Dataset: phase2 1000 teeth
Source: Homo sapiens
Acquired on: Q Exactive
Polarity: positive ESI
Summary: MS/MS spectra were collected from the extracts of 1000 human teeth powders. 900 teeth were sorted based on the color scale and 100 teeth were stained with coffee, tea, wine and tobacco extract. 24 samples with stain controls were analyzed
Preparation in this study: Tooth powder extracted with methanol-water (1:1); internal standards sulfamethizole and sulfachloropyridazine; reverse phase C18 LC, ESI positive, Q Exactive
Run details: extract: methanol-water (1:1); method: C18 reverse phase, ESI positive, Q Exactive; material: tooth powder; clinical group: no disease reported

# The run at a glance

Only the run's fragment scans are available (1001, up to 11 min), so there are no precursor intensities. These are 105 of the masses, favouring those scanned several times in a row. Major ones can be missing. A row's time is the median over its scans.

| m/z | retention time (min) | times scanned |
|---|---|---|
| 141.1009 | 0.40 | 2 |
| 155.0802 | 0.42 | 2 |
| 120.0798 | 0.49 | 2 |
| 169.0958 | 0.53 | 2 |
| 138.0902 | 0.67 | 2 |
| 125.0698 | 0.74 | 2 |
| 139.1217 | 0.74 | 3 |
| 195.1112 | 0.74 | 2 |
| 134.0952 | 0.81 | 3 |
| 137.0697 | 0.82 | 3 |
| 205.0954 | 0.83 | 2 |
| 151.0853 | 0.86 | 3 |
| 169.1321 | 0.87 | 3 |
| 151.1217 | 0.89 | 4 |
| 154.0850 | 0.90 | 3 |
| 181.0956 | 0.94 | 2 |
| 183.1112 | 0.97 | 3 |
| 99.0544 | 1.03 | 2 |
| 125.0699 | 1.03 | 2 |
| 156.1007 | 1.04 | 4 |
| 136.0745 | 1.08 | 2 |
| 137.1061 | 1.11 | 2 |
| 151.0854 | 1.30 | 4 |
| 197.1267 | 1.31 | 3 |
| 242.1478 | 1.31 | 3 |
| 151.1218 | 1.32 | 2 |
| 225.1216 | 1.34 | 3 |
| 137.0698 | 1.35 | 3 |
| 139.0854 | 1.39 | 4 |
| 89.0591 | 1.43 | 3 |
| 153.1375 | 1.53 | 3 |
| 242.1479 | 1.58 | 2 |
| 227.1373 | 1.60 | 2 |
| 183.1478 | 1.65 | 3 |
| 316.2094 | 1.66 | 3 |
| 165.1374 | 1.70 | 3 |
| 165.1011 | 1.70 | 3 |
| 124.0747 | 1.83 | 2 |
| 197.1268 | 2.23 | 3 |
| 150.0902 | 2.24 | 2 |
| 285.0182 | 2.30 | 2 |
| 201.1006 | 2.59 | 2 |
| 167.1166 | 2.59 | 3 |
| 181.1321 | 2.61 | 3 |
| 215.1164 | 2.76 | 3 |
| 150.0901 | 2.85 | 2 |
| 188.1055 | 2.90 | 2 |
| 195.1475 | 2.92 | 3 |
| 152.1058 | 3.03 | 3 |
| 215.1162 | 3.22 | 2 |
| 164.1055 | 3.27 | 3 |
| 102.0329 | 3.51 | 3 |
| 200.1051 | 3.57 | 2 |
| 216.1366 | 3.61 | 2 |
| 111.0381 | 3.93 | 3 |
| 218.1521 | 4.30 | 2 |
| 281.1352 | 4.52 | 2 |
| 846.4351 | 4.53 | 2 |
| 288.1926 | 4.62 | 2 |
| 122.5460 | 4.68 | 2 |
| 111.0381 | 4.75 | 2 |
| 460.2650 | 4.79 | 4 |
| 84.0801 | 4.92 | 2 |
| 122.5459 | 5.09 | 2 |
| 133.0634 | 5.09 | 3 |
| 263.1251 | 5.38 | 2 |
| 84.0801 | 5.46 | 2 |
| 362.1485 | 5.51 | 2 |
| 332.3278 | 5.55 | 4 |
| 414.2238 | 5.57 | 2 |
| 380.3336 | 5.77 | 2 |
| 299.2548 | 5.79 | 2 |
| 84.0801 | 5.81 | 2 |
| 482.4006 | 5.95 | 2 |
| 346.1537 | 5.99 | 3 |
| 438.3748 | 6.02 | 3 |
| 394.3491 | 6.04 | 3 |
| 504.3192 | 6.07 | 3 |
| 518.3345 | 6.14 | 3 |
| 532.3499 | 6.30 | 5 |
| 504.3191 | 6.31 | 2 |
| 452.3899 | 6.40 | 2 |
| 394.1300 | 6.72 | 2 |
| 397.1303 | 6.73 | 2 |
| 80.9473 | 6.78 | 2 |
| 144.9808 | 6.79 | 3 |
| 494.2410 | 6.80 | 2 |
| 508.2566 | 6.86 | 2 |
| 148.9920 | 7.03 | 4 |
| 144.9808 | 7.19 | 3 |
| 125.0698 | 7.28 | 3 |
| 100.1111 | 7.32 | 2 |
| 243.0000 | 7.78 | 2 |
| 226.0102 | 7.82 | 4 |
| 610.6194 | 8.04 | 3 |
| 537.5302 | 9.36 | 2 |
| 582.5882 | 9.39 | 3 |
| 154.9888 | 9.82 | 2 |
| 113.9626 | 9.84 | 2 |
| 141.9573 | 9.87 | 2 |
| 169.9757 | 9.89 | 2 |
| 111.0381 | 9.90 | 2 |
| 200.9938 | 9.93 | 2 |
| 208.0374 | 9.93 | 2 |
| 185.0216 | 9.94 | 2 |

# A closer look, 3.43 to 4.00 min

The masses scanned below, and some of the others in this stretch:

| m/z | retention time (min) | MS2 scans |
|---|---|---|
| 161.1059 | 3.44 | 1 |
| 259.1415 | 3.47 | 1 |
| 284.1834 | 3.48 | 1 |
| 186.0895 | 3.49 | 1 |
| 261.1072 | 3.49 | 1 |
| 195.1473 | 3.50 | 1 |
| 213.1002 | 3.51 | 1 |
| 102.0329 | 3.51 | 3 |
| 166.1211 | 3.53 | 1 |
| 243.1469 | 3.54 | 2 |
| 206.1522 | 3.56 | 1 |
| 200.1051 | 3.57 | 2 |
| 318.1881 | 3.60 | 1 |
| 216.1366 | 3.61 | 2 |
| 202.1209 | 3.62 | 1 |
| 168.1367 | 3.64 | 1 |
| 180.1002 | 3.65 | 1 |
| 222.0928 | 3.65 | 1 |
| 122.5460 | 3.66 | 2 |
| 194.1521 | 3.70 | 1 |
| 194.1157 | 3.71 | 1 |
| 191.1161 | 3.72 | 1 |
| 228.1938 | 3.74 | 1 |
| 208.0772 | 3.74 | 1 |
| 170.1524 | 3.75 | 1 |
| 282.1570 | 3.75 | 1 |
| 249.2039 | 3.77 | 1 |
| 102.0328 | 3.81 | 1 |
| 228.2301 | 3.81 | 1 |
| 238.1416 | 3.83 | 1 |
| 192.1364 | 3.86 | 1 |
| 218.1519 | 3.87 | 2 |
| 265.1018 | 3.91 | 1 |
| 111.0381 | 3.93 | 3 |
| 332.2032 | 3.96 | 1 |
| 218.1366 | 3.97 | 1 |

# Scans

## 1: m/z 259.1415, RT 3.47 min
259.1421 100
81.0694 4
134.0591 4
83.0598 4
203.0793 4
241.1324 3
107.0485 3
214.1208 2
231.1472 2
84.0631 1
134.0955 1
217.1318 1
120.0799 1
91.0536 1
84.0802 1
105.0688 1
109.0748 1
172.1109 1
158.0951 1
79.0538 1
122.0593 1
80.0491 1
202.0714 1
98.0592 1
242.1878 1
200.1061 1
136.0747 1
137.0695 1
Likely formula C15H18N2O2 ([M+H]+, ion C15H19N2O2+).
Peaks:
- 259.1421 C15H19N2O2+ precursor
- 241.1324 C15H17N2O+ (H2O lost)
- 231.1472 C14H19N2O+ (CO lost)
- 217.1318 C13H17N2O+ (C2H2O lost)
- 214.1208 C14H16NO+ (CH3NO lost)
- 203.0793 C11H11N2O2+ (C4H8 lost)
- 202.0714 C11H10N2O2+•
- 200.1061 C13H14NO+ (C2H5NO lost)
- 172.1109 C12H14N+ (C3H5NO2 lost)
- 158.0951 C11H12N+
- 137.0695 C7H9N2O+
- 136.0747 C8H10NO+
- 134.0955 C9H12N+
- 134.0591 C8H8NO+
- 122.0593 C7H8NO+
- 120.0799 C8H10N+
- 109.0748 C6H9N2+
- 107.0485 C7H7O+
- 105.0688 C8H9+
- 98.0592 C5H8NO+
- 91.0536 C7H7+
- 84.0802 C5H10N+
- 83.0598 C4H7N2+
- 81.0694 C6H9+
- 80.0491 C5H6N+
- 79.0538 C6H7+

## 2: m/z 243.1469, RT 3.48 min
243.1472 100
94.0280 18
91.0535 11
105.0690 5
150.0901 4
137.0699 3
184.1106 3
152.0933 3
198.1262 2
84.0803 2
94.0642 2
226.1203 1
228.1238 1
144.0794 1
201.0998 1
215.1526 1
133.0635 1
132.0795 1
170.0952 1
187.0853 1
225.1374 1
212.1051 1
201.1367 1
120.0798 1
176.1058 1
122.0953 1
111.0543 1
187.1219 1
Composition C15H19N2O+; not identified further.
Peaks:
- 243.1472 C15H19N2O+ precursor
- 226.1203 C15H16NO+ (NH3 lost)
- 215.1526 C14H19N2+ (CO lost)
- 201.0998 C12H13N2O+ (C3H6 lost)
- 198.1262 C14H16N+ (CH3NO lost)
- 187.0853 C11H11N2O+ (C4H8 lost)
- 184.1106 C13H14N+ (C2H5NO lost)
- 170.0952 C12H12N+ (C3H7NO lost)
- 152.0933 C8H12N2O+•
- 150.0901 C9H12NO+ (C6H7N lost)
- 144.0794 C10H10N+ (C5H9NO lost)
- 137.0699 C7H9N2O+
- 133.0635 C9H9O+
- 132.0795 C9H10N+
- 105.0690 C8H9+
- 94.0642 C6H8N+
- 94.0280 C5H4NO+
- 91.0535 C7H7+
- 84.0803 C5H10N+

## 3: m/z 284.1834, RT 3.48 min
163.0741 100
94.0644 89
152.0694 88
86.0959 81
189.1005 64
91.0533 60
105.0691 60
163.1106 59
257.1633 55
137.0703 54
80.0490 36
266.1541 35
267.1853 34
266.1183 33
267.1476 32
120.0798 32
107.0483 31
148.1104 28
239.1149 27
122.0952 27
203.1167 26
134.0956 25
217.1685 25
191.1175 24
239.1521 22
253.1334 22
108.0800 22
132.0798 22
Ion formula probably C15H26NO4+.
Peaks:
- 163.1106 C11H15O+
- 152.0694 C8H10NO2+
- 148.1104 C10H14N+
- 134.0956 C9H12N+
- 132.0798 C9H10N+
- 122.0952 C8H12N+
- 120.0798 C8H10N+
- 108.0800 C7H10N+
- 107.0483 C7H7O+
- 105.0691 C8H9+
- 94.0644 C6H8N+
- 91.0533 C7H7+
- 86.0959 C5H12N+
- 80.0490 C5H6N+

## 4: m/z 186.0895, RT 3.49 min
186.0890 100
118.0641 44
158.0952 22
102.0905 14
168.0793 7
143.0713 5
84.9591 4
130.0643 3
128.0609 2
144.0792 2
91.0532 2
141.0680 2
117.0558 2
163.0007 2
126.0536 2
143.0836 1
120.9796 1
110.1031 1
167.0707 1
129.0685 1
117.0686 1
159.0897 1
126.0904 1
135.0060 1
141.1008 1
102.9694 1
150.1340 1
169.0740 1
Composition C12H12NO+; not identified further.
Peaks:
- 186.0890 C12H12NO+ precursor
- 168.0793 C12H10N+ (H2O lost)
- 158.0952 C11H12N+ (CO lost)
- 144.0792 C10H10N+ (C2H2O lost)
- 143.0713 C10H9N+•
- 141.0680 C11H9+ (CH3NO lost)
- 130.0643 C9H8N+ (C3H4O lost)
- 118.0641 C8H8N+ (C4H4O lost)
- 91.0532 C7H7+ (C5H5NO lost)
Chance of each structure for C12H11NO [M+H]+:
- 0.16 N-(2-ethynylphenyl)cyclopropanecarboxamide, C#Cc1ccccc1NC(=O)C1CC1
- 0.09 N-(2-ethynylphenyl)but-2-enamide, C#Cc1ccccc1NC(=O)C=CC
- 0.75 something else

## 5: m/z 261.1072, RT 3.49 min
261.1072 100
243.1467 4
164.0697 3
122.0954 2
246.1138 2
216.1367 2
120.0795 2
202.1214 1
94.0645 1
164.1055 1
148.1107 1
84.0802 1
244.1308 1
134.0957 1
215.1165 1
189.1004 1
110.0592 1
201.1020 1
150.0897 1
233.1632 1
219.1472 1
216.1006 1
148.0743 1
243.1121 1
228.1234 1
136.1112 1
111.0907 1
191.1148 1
By mass alone: 111.0907 C6H11N2+, 110.0592 C6H8NO+, 94.0645 C6H8N+, 84.0802 C5H10N+.

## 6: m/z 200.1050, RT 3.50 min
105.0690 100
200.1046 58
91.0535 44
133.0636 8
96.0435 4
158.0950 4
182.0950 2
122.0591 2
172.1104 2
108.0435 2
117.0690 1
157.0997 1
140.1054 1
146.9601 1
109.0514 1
Composition C13H14NO+; not identified further.
Peaks:
- 200.1046 C13H14NO+ precursor
- 133.0636 C9H9O+ (C4H5N lost)
- 105.0690 C8H9+ (C5H5NO lost)
- 91.0535 C7H7+

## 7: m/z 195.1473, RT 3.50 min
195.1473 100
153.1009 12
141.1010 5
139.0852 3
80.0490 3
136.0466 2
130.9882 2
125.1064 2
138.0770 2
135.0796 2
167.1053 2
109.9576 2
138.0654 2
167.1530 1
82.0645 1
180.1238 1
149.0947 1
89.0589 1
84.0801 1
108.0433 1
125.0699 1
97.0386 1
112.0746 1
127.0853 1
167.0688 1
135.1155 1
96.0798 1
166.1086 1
Composition C11H19N2O+; not identified further. A better scan would help confirm this.
Peaks:
- 195.1473 C11H19N2O+ precursor
- 180.1238 C10H16N2O+•
- 167.1530 C10H19N2+ (CO lost)
- 153.1009 C8H13N2O+ (C3H6 lost)
- 149.0947 C10H13O+ (CH6N2 lost)
- 141.1010 C7H13N2O+ (C4H6 lost)
- 139.0852 C7H11N2O+ (C4H8 lost)
- 138.0770 C7H10N2O+•
- 135.1155 C10H15+ (CH4N2O lost)
- 135.0796 C9H11O+ (C2H8N2 lost)
- 127.0853 C6H11N2O+ (C5H8 lost)
- 125.1064 C7H13N2+ (C4H6O lost)
- 125.0699 C6H9N2O+ (C5H10 lost)
- 112.0746 C6H10NO+ (C5H9N lost)
- 108.0433 C6H6NO+ (C5H13N lost)
- 97.0386 C4H5N2O+ (C7H14 lost)
- 96.0798 C6H10N+ (C5H9NO lost)
- 84.0801 C5H10N+
- 82.0645 C5H8N+
- 80.0490 C5H6N+

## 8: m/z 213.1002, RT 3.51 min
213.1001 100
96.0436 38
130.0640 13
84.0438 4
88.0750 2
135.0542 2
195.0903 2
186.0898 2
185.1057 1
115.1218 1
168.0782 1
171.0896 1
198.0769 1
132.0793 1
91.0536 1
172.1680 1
Composition C13H13N2O+; not identified further.
Peaks:
- 213.1001 C13H13N2O+ precursor
- 195.0903 C13H11N2+ (H2O lost)
- 186.0898 C12H12NO+ (HCN lost)
- 135.0542 C7H7N2O+ (C6H6 lost)
- 130.0640 C9H8N+ (C4H5NO lost)
- 96.0436 C5H6NO+
- 84.0438 C4H6NO+

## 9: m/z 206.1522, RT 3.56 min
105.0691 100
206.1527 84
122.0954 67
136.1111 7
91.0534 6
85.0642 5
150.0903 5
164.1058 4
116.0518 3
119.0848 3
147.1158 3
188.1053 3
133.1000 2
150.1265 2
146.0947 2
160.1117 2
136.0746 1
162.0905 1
Likely formula C13H19NO ([M+H]+, ion C13H20NO+). Likely class: Fatty Acyls.
Peaks:
- 206.1527 C13H20NO+ precursor
- 150.0903 C9H12NO+ (C4H8 lost)
- 136.1111 C9H14N+ (C4H6O lost)
- 122.0954 C8H12N+ (C5H8O lost)
- 105.0691 C8H9+
- 91.0534 C7H7+
- 85.0642 C5H9O+
Chance of each structure for C13H19NO [M+H]+:
- 0.19 N-(2-phenylethyl)pentanamide, CCCCC(=O)NCCc1ccccc1
- 0.19 3-methyl-n-(2-phenylethyl)butanamide, CC(C)CC(=O)NCCc1ccccc1
- 0.03 2-Methylbutyric acid 2-phenylethylamide, CCC(C)C(=O)NCCc1ccccc1
- 0.59 something else

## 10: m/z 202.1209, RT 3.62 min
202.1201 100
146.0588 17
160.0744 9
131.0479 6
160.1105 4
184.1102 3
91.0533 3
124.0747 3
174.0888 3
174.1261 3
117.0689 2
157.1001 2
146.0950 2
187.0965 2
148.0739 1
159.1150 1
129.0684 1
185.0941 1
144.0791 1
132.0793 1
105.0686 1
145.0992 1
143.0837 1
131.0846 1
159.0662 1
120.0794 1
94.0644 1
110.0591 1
Composition C13H16NO+; not identified further.
Peaks:
- 202.1201 C13H16NO+ precursor
- 185.0941 C13H13O+ (NH3 lost)
- 184.1102 C13H14N+ (H2O lost)
- 174.1261 C12H16N+ (CO lost)
- 160.1105 C11H14N+ (C2H2O lost)
- 160.0744 C10H10NO+ (C3H6 lost)
- 159.1150 C12H15+ (HNCO lost)
- 157.1001 C12H13+ (CH3NO lost)
- 148.0739 C9H10NO+ (C4H6 lost)
- 146.0950 C10H12N+ (C3H4O lost)
- 146.0588 C9H8NO+ (C4H8 lost)
- 145.0992 C11H13+ (C2H3NO lost)
- 144.0791 C10H10N+ (C3H6O lost)
- 143.0837 C11H11+ (C2H5NO lost)
- 132.0793 C9H10N+ (C4H6O lost)
- 131.0846 C10H11+ (C3H5NO lost)
- 131.0479 C9H7O+ (C4H9N lost)
- 129.0684 C10H9+ (C3H7NO lost)
- 124.0747 C7H10NO+ (C6H6 lost)
- 120.0794 C8H10N+ (C5H6O lost)
- 117.0689 C9H9+ (C4H7NO lost)
- 105.0686 C8H9+ (C5H7NO lost)
- 91.0533 C7H7+

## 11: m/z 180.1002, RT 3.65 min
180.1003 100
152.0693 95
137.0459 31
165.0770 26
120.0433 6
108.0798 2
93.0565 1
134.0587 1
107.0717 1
Tentatively ethyl 4-(methylamino)benzoate, CCOC(=O)c1ccc(NC)cc1 (C10H13NO2, [M+H]+). Likely class: Benzene and substituted derivatives.
Peaks:
- 180.1003 C10H14NO2+ precursor
- 165.0770 C9H11NO2+•
- 152.0693 C8H10NO2+ (C2H4 lost)
- 137.0459 C7H7NO2+•
- 120.0433 C7H6NO+ (C3H8O lost)
Chance of each structure for C10H13NO2 [M+H]+:
- 0.54 ethyl 4-(methylamino)benzoate, CCOC(=O)c1ccc(NC)cc1
- 0.46 something else

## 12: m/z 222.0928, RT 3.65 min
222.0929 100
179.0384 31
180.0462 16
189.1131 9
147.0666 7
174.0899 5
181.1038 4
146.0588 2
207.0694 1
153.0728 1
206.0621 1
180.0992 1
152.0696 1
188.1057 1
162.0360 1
Likely formula C12H15NOS ([M+H]+, ion C12H16NOS+).
Peaks:
- 222.0929 C12H16NOS+ precursor
- 189.1131 C12H15NO+•
- 180.0462 C9H10NOS+ (C3H6 lost)
- 179.0384 C9H9NOS+•
- 174.0899 C11H12NO+ (CH4S lost)
- 147.0666 C9H9NO+•
- 146.0588 C9H8NO+ (C3H8S lost)

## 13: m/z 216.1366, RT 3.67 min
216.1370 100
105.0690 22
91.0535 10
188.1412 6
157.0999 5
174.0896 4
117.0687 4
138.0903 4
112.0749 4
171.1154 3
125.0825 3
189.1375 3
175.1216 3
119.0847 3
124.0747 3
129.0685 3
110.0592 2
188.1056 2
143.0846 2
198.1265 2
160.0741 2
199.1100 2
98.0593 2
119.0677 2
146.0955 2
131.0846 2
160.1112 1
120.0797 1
Likely formula C14H17NO ([M+H]+, ion C14H18NO+).
Peaks:
- 216.1370 C14H18NO+ precursor
- 199.1100 C14H15O+ (NH3 lost)
- 198.1265 C14H16N+ (H2O lost)
- 188.1412 C13H18N+ (CO lost)
- 188.1056 C12H14NO+ (C2H4 lost)
- 174.0896 C11H12NO+ (C3H6 lost)
- 171.1154 C13H15+ (CH3NO lost)
- 160.1112 C11H14N+ (C3H4O lost)
- 160.0741 C10H10NO+ (C4H8 lost)
- 157.0999 C12H13+ (C2H5NO lost)
- 146.0955 C10H12N+ (C4H6O lost)
- 143.0846 C11H11+ (C3H7NO lost)
- 138.0903 C8H12NO+ (C6H6 lost)
- 131.0846 C10H11+ (C4H7NO lost)
- 129.0685 C10H9+ (C4H9NO lost)
- 124.0747 C7H10NO+ (C7H8 lost)
- 120.0797 C8H10N+ (C6H8O lost)
- 119.0847 C9H11+ (C5H7NO lost)
- 117.0687 C9H9+ (C5H9NO lost)
- 112.0749 C6H10NO+
- 110.0592 C6H8NO+
- 105.0690 C8H9+
- 98.0593 C5H8NO+
- 91.0535 C7H7+

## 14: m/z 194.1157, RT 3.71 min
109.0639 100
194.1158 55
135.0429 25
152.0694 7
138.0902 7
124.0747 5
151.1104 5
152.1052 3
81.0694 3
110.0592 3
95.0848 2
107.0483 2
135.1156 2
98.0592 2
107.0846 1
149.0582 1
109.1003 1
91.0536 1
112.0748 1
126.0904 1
Composition C11H16NO2+; not identified further.
Peaks:
- 194.1158 C11H16NO2+ precursor
- 152.0694 C8H10NO2+ (C3H6 lost)
- 151.1104 C10H15O+ (HNCO lost)
- 138.0902 C8H12NO+ (C3H4O lost)
- 135.0429 C8H7O2+ (C3H9N lost)
- 124.0747 C7H10NO+ (C4H6O lost)
- 109.0639 C7H9O+ (C4H7NO lost)

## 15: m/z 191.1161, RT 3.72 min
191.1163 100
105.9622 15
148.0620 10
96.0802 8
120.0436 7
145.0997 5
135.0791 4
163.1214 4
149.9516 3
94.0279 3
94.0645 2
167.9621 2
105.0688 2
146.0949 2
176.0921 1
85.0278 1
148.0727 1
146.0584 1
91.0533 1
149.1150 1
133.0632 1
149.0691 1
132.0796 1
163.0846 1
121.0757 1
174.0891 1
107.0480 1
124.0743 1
Composition C11H15N2O+; not identified further.
Peaks:
- 191.1163 C11H15N2O+ precursor
- 174.0891 C11H12NO+ (NH3 lost)
- 163.1214 C10H15N2+ (CO lost)
- 163.0846 C9H11N2O+ (C2H4 lost)
- 149.0691 C8H9N2O+ (C3H6 lost)
- 148.0620 C8H8N2O+•
- 146.0949 C10H12N+ (CH3NO lost)
- 146.0584 C9H8NO+ (C2H7N lost)
- 135.0791 C9H11O+ (C2H4N2 lost)
- 133.0632 C9H9O+ (C2H6N2 lost)
- 132.0796 C9H10N+ (C2H5NO lost)
- 124.0743 C7H10NO+ (C4H5N lost)
- 121.0757 C7H9N2+ (C4H6O lost)
- 120.0436 C7H6NO+ (C4H9N lost)
- 107.0480 C7H7O+ (C4H8N2 lost)
- 105.0688 C8H9+ (C3H6N2O lost)
- 96.0802 C6H10N+ (C5H5NO lost)
- 94.0645 C6H8N+ (C5H7NO lost)
- 94.0279 C5H4NO+ (C6H11N lost)
- 91.0533 C7H7+

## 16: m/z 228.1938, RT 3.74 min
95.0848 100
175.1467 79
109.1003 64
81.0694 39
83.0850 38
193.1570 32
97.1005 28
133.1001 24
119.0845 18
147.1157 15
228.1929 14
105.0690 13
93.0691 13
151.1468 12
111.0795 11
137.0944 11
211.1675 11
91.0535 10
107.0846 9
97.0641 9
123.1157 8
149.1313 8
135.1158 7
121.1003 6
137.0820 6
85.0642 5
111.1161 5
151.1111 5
Composition C13H26NO2+; not identified further.
Peaks:
- 228.1929 C13H26NO2+ precursor
- 211.1675 C13H23O2+ (NH3 lost)
- 193.1570 C13H21O+ (H2O + NH3 lost)
- 175.1467 C13H19+ (2 H2O + NH3 lost)
- 151.1468 C11H19+ (C2H7NO2 lost)
- 151.1111 C10H15O+
- 149.1313 C11H17+
- 147.1157 C11H15+
- 135.1158 C10H15+
- 133.1001 C10H13+
- 123.1157 C9H15+
- 121.1003 C9H13+
- 119.0845 C9H11+
- 111.1161 C8H15+
- 111.0795 C7H11O+
- 109.1003 C8H13+
- 107.0846 C8H11+
- 105.0690 C8H9+
- 97.1005 C7H13+
- 97.0641 C6H9O+
- 95.0848 C7H11+
- 93.0691 C7H9+
- 91.0535 C7H7+
- 85.0642 C5H9O+
- 83.0850 C6H11+
- 81.0694 C6H9+

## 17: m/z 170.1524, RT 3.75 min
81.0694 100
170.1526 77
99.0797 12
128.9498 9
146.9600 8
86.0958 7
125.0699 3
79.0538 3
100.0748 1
Composition C10H20NO+; not identified further.
Peaks:
- 170.1526 C10H20NO+ precursor
- 99.0797 C6H11O+ (C4H9N lost)
- 86.0958 C5H12N+ (C5H8O lost)
- 81.0694 C6H9+ (C4H11NO lost)

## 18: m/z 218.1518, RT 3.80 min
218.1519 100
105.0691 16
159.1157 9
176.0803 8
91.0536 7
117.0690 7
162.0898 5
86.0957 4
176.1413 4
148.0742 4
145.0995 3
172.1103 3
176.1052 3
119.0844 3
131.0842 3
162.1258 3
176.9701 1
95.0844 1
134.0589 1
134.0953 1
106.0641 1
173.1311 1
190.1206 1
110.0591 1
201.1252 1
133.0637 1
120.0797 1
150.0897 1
Composition C14H20NO+; not identified further.
Peaks:
- 218.1519 C14H20NO+ precursor
- 201.1252 C14H17O+ (NH3 lost)
- 190.1206 C12H16NO+ (C2H4 lost)
- 176.1413 C12H18N+ (C2H2O lost)
- 176.1052 C11H14NO+ (C3H6 lost)
- 173.1311 C13H17+ (CH3NO lost)
- 172.1103 C12H14N+ (C2H6O lost)
- 162.1258 C11H16N+ (C3H4O lost)
- 162.0898 C10H12NO+ (C4H8 lost)
- 159.1157 C12H15+ (C2H5NO lost)
- 150.0897 C9H12NO+ (C5H8 lost)
- 148.0742 C9H10NO+ (C5H10 lost)
- 145.0995 C11H13+ (C3H7NO lost)
- 134.0953 C9H12N+ (C5H8O lost)
- 134.0589 C8H8NO+ (C6H12 lost)
- 133.0637 C9H9O+ (C5H11N lost)
- 131.0842 C10H11+ (C4H9NO lost)
- 120.0797 C8H10N+ (C6H10O lost)
- 119.0844 C9H11+ (C5H9NO lost)
- 117.0690 C9H9+
- 110.0591 C6H8NO+
- 106.0641 C7H8N+
- 105.0691 C8H9+
- 95.0844 C7H11+
- 91.0536 C7H7+
- 86.0957 C5H12N+

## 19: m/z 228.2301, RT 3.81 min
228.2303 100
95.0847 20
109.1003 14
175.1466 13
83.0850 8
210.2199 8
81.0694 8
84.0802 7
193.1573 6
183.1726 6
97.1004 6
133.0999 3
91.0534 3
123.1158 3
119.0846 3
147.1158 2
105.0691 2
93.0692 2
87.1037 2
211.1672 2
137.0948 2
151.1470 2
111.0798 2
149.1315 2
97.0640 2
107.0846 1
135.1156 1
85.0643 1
Likely formula C14H29NO ([M+H]+, ion C14H30NO+).
Peaks:
- 228.2303 C14H30NO+ precursor
- 210.2199 C14H28N+ (H2O lost)
- 183.1726 C12H23O+ (C2H7N lost)
- 151.1470 C11H19+
- 123.1158 C9H15+
- 111.0798 C7H11O+
- 109.1003 C8H13+
- 107.0846 C8H11+
- 97.1004 C7H13+
- 97.0640 C6H9O+
- 95.0847 C7H11+
- 93.0692 C7H9+
- 85.0643 C5H9O+
- 84.0802 C5H10N+
- 83.0850 C6H11+
- 81.0694 C6H9+
Chance of each structure for C14H29NO [M+H]+:
- 0.26 2-aminotetradec-3-en-1-ol, CCCCCCCCCCC=CC(N)CO
- 0.74 something else

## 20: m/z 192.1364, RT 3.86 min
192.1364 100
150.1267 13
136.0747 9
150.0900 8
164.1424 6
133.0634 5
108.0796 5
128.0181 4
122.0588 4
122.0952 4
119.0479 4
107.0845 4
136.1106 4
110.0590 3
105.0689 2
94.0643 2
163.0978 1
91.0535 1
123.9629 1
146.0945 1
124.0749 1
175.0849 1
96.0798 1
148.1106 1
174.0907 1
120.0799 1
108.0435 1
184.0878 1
Likely formula C12H17NO ([M+H]+, ion C12H18NO+).
Peaks:
- 192.1364 C12H18NO+ precursor
- 164.1424 C11H18N+ (CO lost)
- 163.0978 C10H13NO+•
- 150.1267 C10H16N+ (C2H2O lost)
- 150.0900 C9H12NO+ (C3H6 lost)
- 148.1106 C10H14N+ (C2H4O lost)
- 146.0945 C10H12N+ (C2H6O lost)
- 136.1106 C9H14N+ (C3H4O lost)
- 136.0747 C8H10NO+ (C4H8 lost)
- 133.0634 C9H9O+ (C3H9N lost)
- 124.0749 C7H10NO+ (C5H8 lost)
- 122.0952 C8H12N+ (C4H6O lost)
- 122.0588 C7H8NO+ (C5H10 lost)
- 120.0799 C8H10N+ (C4H8O lost)
- 119.0479 C8H7O+ (C4H11N lost)
- 110.0590 C6H8NO+ (C6H10 lost)
- 108.0796 C7H10N+ (C5H8O lost)
- 108.0435 C6H6NO+ (C6H12 lost)
- 107.0845 C8H11+ (C4H7NO lost)
- 105.0689 C8H9+ (C4H9NO lost)
- 96.0798 C6H10N+ (C6H8O lost)
- 94.0643 C6H8N+ (C6H10O lost)
- 91.0535 C7H7+

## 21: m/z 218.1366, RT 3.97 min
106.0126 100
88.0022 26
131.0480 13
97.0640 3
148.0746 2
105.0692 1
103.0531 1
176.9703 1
Composition C10H20NO4+; not identified further.
Peaks:
- 106.0126 C2H4NO4+
- 88.0022 C2H2NO3+

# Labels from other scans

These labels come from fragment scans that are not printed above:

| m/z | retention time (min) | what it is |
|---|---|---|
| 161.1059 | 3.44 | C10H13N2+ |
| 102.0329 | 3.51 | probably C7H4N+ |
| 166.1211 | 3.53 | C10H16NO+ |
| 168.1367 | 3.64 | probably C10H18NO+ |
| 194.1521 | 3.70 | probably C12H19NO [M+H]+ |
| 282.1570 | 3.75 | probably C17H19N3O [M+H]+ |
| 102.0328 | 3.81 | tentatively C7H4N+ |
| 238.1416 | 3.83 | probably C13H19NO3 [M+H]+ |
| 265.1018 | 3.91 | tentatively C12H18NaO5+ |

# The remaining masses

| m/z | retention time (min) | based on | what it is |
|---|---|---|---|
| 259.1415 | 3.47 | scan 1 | probably C15H18N2O2 [M+H]+ |
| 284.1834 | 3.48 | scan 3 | tentatively C15H26NO4+ |
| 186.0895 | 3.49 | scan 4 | C12H12NO+ |
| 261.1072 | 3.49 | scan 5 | unknown |
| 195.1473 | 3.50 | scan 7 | probably C11H19N2O+ |
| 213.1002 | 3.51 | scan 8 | C13H13N2O+ |
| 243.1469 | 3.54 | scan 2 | C15H19N2O+ |
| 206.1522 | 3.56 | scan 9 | probably C13H19NO [M+H]+ |
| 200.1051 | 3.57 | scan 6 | C13H14NO+ |
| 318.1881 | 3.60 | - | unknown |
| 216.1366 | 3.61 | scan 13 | probably C14H17NO [M+H]+ |
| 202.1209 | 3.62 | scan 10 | C13H16NO+ |
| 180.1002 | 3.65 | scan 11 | tentatively ethyl 4-(methylamino)benzoate, C10H13NO2 [M+H]+ |
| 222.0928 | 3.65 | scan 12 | probably C12H15NOS [M+H]+ |
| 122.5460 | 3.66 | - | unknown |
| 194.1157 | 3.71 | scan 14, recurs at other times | C11H16NO2+ (perhaps background, or a peak's tail) |
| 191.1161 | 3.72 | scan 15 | C11H15N2O+ |
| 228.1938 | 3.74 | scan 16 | C13H26NO2+ |
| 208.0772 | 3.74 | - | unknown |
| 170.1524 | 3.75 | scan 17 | C10H20NO+ |
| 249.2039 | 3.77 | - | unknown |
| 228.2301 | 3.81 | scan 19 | probably C14H29NO [M+H]+ |
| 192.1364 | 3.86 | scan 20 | probably C12H17NO [M+H]+ |
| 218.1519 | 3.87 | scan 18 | C14H20NO+ |
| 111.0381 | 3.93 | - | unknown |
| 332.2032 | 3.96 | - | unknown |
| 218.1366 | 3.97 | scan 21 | C10H20NO4+ |